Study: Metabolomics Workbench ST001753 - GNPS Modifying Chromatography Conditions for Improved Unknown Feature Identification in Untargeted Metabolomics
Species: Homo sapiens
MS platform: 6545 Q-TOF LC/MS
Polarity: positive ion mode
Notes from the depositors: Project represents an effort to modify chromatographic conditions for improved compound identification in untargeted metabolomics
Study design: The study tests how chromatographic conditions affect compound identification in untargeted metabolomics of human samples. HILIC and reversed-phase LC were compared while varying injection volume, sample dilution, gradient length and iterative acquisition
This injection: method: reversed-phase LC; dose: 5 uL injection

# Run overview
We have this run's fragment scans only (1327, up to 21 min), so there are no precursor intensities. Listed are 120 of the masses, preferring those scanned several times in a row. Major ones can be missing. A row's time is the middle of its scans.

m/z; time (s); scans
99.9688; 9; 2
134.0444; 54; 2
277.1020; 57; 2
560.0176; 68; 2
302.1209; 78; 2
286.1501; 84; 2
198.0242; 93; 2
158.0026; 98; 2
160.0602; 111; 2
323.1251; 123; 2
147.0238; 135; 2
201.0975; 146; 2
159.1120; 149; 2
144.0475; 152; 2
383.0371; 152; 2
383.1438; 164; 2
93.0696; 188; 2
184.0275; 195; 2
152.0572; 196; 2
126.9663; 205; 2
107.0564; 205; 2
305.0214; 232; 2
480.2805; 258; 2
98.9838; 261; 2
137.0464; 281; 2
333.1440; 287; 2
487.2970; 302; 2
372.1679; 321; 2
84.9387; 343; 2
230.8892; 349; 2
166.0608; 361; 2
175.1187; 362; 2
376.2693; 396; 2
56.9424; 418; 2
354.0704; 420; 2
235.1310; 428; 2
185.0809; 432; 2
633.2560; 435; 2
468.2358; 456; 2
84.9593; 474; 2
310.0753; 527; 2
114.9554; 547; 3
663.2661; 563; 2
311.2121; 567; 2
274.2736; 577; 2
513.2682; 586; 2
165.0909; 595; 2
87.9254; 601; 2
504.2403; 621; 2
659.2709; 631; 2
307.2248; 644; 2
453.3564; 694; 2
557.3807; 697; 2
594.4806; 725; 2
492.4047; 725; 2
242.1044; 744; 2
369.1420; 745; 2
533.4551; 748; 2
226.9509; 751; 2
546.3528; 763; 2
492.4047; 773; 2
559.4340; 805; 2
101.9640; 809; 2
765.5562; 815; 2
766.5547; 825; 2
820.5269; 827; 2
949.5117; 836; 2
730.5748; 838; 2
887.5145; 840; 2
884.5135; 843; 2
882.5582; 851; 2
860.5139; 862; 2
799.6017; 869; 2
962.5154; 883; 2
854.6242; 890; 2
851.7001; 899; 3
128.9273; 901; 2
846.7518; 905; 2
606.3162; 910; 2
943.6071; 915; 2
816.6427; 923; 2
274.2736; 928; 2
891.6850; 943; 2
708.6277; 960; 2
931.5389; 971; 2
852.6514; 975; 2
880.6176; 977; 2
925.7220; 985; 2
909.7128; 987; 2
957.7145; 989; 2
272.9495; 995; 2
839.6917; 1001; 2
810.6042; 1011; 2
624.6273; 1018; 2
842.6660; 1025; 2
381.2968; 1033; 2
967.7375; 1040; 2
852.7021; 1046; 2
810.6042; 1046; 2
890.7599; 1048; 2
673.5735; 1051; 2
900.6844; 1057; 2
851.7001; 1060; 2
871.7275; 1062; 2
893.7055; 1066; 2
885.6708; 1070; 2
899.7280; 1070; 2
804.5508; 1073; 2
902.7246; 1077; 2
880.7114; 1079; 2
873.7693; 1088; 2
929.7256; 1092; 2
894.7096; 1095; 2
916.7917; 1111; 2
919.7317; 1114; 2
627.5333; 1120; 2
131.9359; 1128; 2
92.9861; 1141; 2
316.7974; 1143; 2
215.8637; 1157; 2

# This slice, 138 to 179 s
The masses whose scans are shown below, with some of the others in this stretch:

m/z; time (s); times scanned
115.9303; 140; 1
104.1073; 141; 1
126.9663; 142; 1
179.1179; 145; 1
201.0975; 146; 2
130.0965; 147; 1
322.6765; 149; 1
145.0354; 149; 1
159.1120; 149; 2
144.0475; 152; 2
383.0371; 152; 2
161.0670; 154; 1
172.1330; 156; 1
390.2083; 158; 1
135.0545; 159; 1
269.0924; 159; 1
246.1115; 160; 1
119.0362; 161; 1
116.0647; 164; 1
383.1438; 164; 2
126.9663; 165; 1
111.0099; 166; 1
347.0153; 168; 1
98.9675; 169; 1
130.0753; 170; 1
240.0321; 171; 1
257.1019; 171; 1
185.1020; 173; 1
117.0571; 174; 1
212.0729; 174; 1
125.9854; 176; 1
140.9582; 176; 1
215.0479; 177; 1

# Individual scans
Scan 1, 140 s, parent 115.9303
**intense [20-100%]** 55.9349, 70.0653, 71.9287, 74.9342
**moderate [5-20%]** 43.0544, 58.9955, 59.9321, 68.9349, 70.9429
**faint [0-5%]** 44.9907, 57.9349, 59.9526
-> Likely inorganic or metal-containing ion.

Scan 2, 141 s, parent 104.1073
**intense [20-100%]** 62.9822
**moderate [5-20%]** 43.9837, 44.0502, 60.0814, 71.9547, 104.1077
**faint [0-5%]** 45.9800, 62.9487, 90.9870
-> Best ion formula, uncertain: C5H14NO+. The call may need more than this one scan. Some main peaks are unassigned, so the spectrum may be mixed.

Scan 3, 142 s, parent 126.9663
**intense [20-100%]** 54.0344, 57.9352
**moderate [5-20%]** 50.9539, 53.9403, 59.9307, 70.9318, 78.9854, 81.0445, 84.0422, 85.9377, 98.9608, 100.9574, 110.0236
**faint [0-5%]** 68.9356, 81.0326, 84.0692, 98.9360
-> Likely inorganic or metal-containing ion.

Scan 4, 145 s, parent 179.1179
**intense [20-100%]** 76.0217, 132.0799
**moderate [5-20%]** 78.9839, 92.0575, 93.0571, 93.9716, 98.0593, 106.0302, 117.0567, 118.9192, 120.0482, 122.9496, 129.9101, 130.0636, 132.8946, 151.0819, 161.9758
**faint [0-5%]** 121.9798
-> Best ion formula, uncertain: C10H15N2O+. The call may need more than this one scan. Some main peaks are unassigned, so the spectrum may be mixed.

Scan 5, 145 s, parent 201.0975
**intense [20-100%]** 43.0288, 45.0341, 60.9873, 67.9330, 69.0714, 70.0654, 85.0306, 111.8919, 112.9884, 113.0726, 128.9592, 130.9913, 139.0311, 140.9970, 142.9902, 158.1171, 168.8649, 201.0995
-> Small ions: 70.0654 C4H8N+.

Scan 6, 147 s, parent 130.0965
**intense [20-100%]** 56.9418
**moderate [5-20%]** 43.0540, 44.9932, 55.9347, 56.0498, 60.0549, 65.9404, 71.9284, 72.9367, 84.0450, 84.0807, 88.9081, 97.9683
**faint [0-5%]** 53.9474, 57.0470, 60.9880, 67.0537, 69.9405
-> Best ion formula, uncertain: C5H12N3O+. The call may need more than this one scan. Some main peaks are unassigned, so the spectrum may be mixed.

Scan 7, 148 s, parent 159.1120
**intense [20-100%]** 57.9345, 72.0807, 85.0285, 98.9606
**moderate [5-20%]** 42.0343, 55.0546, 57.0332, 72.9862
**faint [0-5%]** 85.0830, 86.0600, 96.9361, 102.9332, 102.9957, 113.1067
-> Best ion formula, uncertain: C7H15N2O2+. The call may need more than this one scan.
Peaks:
113.1067: C6H13N2+ loss of CH2O2
86.0600: C4H8NO+ loss of C3H7NO
85.0285: C4H5O2+ loss of C3H10N2
72.0807: C4H10N+ loss of C3H5NO2
57.0332: C3H5O+
55.0546: C4H7+
42.0343: C2H4N+
Possible structures for C7H14N2O2 [M+H]+ (probability):
C=C(N)NC(C(=O)O)C(C)C (in silico), p=0.10
none of these, p=0.90

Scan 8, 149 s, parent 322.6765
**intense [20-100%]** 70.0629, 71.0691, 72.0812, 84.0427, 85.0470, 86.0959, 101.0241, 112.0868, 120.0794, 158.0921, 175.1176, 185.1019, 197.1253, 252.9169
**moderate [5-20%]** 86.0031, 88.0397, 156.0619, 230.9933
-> Small ions: 88.0397 C3H6NO2+, 86.0959 C5H12N+, 72.0812 C4H10N+.

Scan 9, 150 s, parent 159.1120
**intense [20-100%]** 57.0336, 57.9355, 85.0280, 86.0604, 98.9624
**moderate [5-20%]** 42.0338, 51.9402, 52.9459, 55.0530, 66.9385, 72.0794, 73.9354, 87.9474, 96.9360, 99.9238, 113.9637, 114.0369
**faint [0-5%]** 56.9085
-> Small ions: 86.0604 C4H8NO+, 85.0280 C4H5O2+, 57.0336 C3H5O+, 55.0530 C4H7+, 42.0338 C2H4N+.

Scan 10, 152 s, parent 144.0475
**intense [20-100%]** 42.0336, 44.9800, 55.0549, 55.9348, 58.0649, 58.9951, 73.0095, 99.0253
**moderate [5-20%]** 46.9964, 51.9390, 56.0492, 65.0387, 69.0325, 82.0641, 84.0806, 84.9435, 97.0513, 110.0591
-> Ion C6H10NOS+, likely [M+H]+ of C6H9NOS; structure open.
Peaks:
110.0591: C6H8NO+ loss of H2S
99.0253: C5H7S+ loss of CH3NO
84.0806: C5H10N+ loss of COS
82.0641: C5H8N+ loss of CH2OS
73.0095: C3H5S+ loss of C3H5NO
69.0325: C4H5O+ loss of C2H5NS
65.0387: C5H5+ loss of CH5NOS
58.9951: C2H3S+ loss of C4H7NO
58.0649: C3H8N+ loss of C3H2OS
56.0492: C3H6N+ loss of C3H4OS
55.0549: C4H7+ loss of C2H3NOS
44.9800: CHS+ loss of C5H9NO
42.0336: C2H4N+

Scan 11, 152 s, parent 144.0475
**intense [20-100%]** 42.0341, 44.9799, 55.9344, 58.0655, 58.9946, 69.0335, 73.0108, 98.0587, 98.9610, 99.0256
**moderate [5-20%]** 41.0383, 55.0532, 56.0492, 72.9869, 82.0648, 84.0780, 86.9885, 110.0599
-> Ion C6H10NOS+, likely [M+H]+ of C6H9NOS; structure open.
Peaks:
110.0599: C6H8NO+ loss of H2S
99.0256: C5H7S+ loss of CH3NO
82.0648: C5H8N+ loss of CH2OS
73.0108: C3H5S+ loss of C3H5NO
69.0335: C4H5O+ loss of C2H5NS
58.9946: C2H3S+ loss of C4H7NO
58.0655: C3H8N+ loss of C3H2OS
56.0492: C3H6N+ loss of C3H4OS
55.0532: C4H7+ loss of C2H3NOS
44.9799: CHS+ loss of C5H9NO
42.0341: C2H4N+
41.0383: C3H5+

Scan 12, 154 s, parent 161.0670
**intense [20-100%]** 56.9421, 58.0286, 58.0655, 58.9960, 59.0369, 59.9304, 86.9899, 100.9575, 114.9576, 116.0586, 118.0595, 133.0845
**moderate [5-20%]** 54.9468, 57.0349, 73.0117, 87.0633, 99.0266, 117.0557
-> Small ions: 58.0655 C3H8N+, 58.0286 C2H4NO+.

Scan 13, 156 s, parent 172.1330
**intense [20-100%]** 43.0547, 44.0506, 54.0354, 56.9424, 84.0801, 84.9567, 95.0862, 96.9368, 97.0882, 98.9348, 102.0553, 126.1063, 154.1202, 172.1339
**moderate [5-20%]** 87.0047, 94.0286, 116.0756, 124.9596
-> Ion formula C9H18NO2+; adduct and structure open.

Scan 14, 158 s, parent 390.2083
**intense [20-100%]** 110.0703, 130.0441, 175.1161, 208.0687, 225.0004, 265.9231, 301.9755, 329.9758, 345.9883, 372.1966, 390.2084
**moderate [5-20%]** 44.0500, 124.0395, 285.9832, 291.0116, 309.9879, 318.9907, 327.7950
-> Losses from the precursor: H2O to 372.1966. Small ions: 44.0500 C2H6N+.

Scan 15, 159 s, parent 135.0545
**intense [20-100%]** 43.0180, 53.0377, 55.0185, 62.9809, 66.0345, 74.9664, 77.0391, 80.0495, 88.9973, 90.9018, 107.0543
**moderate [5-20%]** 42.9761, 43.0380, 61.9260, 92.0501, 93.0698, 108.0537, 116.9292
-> Small ions: 92.0501 C6H6N+, 80.0495 C5H6N+, 77.0391 C6H5+, 66.0345 C4H4N+, 55.0185 C3H3O+, 43.0180 C2H3O+.

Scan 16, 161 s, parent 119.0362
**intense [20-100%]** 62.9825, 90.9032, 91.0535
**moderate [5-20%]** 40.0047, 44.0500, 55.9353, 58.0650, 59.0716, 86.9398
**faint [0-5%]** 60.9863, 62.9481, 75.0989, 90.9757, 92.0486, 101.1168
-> Small ions: 58.0650 C3H8N+, 44.0500 C2H6N+.

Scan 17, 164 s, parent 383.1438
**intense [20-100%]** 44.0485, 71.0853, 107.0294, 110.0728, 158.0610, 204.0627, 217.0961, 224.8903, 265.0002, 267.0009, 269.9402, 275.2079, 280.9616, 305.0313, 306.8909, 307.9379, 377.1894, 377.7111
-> Tentative formulas, best first: C17H23N2O8+, score 0.14. Small ions: 71.0853 C5H11+, 44.0485 C2H6N+.

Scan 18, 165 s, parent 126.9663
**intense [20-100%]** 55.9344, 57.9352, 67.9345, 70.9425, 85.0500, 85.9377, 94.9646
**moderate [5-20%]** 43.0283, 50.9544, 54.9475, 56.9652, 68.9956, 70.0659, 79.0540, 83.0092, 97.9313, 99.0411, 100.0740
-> Not annotated.

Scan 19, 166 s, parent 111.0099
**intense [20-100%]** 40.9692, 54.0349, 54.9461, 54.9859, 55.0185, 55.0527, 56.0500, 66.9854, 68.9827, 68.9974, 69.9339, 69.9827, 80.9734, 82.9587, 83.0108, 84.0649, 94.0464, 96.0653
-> Losses from the precursor: C4H8 to 54.9461. Small ions: 55.0185 C3H3O+.

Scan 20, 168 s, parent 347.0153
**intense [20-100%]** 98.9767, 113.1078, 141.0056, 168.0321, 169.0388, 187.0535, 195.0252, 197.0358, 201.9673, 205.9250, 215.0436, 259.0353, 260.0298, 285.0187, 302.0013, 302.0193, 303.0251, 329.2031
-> Losses from the precursor: CO2 to 303.0251. Small ions: 113.1078 C6H13N2+.

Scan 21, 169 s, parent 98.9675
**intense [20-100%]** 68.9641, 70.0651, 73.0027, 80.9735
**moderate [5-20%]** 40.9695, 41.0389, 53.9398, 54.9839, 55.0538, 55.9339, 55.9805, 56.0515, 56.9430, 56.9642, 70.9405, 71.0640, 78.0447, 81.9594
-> Unassigned.

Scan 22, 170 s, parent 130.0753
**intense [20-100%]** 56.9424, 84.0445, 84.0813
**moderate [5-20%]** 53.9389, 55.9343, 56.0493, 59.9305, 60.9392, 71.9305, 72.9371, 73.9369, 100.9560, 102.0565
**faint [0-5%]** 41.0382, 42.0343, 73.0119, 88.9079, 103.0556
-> Small ions: 84.0813 C5H10N+, 84.0445 C4H6NO+, 56.0493 C3H6N+.

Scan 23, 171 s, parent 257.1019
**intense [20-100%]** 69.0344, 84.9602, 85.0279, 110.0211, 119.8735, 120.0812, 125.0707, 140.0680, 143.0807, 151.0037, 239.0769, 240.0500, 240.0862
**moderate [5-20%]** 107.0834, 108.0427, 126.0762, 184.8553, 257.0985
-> Small ions: 120.0812 C8H10N+, 85.0279 C4H5O2+, 69.0344 C4H5O+.

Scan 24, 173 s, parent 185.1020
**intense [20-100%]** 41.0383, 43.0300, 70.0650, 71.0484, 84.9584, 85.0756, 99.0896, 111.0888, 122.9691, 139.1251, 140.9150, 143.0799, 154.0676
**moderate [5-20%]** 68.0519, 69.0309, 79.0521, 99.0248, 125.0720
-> Small ions: 85.0756 C4H9N2+, 70.0650 C4H8N+.

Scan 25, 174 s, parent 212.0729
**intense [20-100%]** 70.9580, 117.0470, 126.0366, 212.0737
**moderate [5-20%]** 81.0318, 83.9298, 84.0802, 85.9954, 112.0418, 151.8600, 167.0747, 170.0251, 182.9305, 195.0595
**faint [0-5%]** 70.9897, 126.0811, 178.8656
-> Losses from the precursor: C3H6 to 170.0251. Small ions: 84.0802 C5H10N+.

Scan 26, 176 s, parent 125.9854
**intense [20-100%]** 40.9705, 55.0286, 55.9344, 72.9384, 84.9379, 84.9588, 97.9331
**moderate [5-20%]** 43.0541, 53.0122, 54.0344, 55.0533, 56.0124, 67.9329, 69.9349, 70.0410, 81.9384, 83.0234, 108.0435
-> Likely inorganic or metal-containing ion.

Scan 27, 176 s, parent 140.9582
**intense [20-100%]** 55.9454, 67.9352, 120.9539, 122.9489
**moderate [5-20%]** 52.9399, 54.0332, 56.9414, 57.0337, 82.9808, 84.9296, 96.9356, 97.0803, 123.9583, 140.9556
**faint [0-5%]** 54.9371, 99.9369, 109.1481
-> Likely inorganic or metal-containing ion.

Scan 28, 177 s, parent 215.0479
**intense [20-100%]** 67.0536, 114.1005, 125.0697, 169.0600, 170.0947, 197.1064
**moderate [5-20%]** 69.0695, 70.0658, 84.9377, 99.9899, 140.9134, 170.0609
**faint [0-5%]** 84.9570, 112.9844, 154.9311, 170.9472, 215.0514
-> Best ion formula, uncertain: C8H11N2O3S+. The call may need more than this one scan.
Peaks:
169.0600: C7H9N2O3+ loss of CH2S
125.0697: C6H9N2O+ loss of C2H2O2S
99.9899: C2N2O3+•
70.0658: C4H8N+
69.0695: C5H9+
67.0536: C5H7+

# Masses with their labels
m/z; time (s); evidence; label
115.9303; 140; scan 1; probably an inorganic or metal-containing ion
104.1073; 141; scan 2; tentatively C5H14NO+ (the spectrum may be mixed)
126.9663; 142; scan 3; probably an inorganic or metal-containing ion
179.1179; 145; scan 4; tentatively C10H15N2O+ (the spectrum may be mixed)
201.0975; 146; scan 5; unknown
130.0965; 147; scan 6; tentatively C5H12N3O+ (the spectrum may be mixed)
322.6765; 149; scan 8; unknown
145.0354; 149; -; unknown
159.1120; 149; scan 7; tentatively C7H15N2O2+
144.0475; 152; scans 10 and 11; probably C6H9NOS [M+H]+
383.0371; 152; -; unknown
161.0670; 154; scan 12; unknown
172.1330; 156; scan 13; probably C9H18NO2+
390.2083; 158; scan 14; unknown
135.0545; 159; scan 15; unknown
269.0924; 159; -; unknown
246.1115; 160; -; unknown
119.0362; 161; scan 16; unknown
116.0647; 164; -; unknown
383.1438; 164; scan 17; unknown
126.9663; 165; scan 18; unknown
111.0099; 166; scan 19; unknown
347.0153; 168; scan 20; unknown
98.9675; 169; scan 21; unknown
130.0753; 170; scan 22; unknown
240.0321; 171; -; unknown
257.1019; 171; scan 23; unknown
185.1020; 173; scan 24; unknown
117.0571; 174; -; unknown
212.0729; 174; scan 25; unknown
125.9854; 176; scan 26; probably an inorganic or metal-containing ion
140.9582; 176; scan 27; probably an inorganic or metal-containing ion
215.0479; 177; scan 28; tentatively C8H11N2O3S+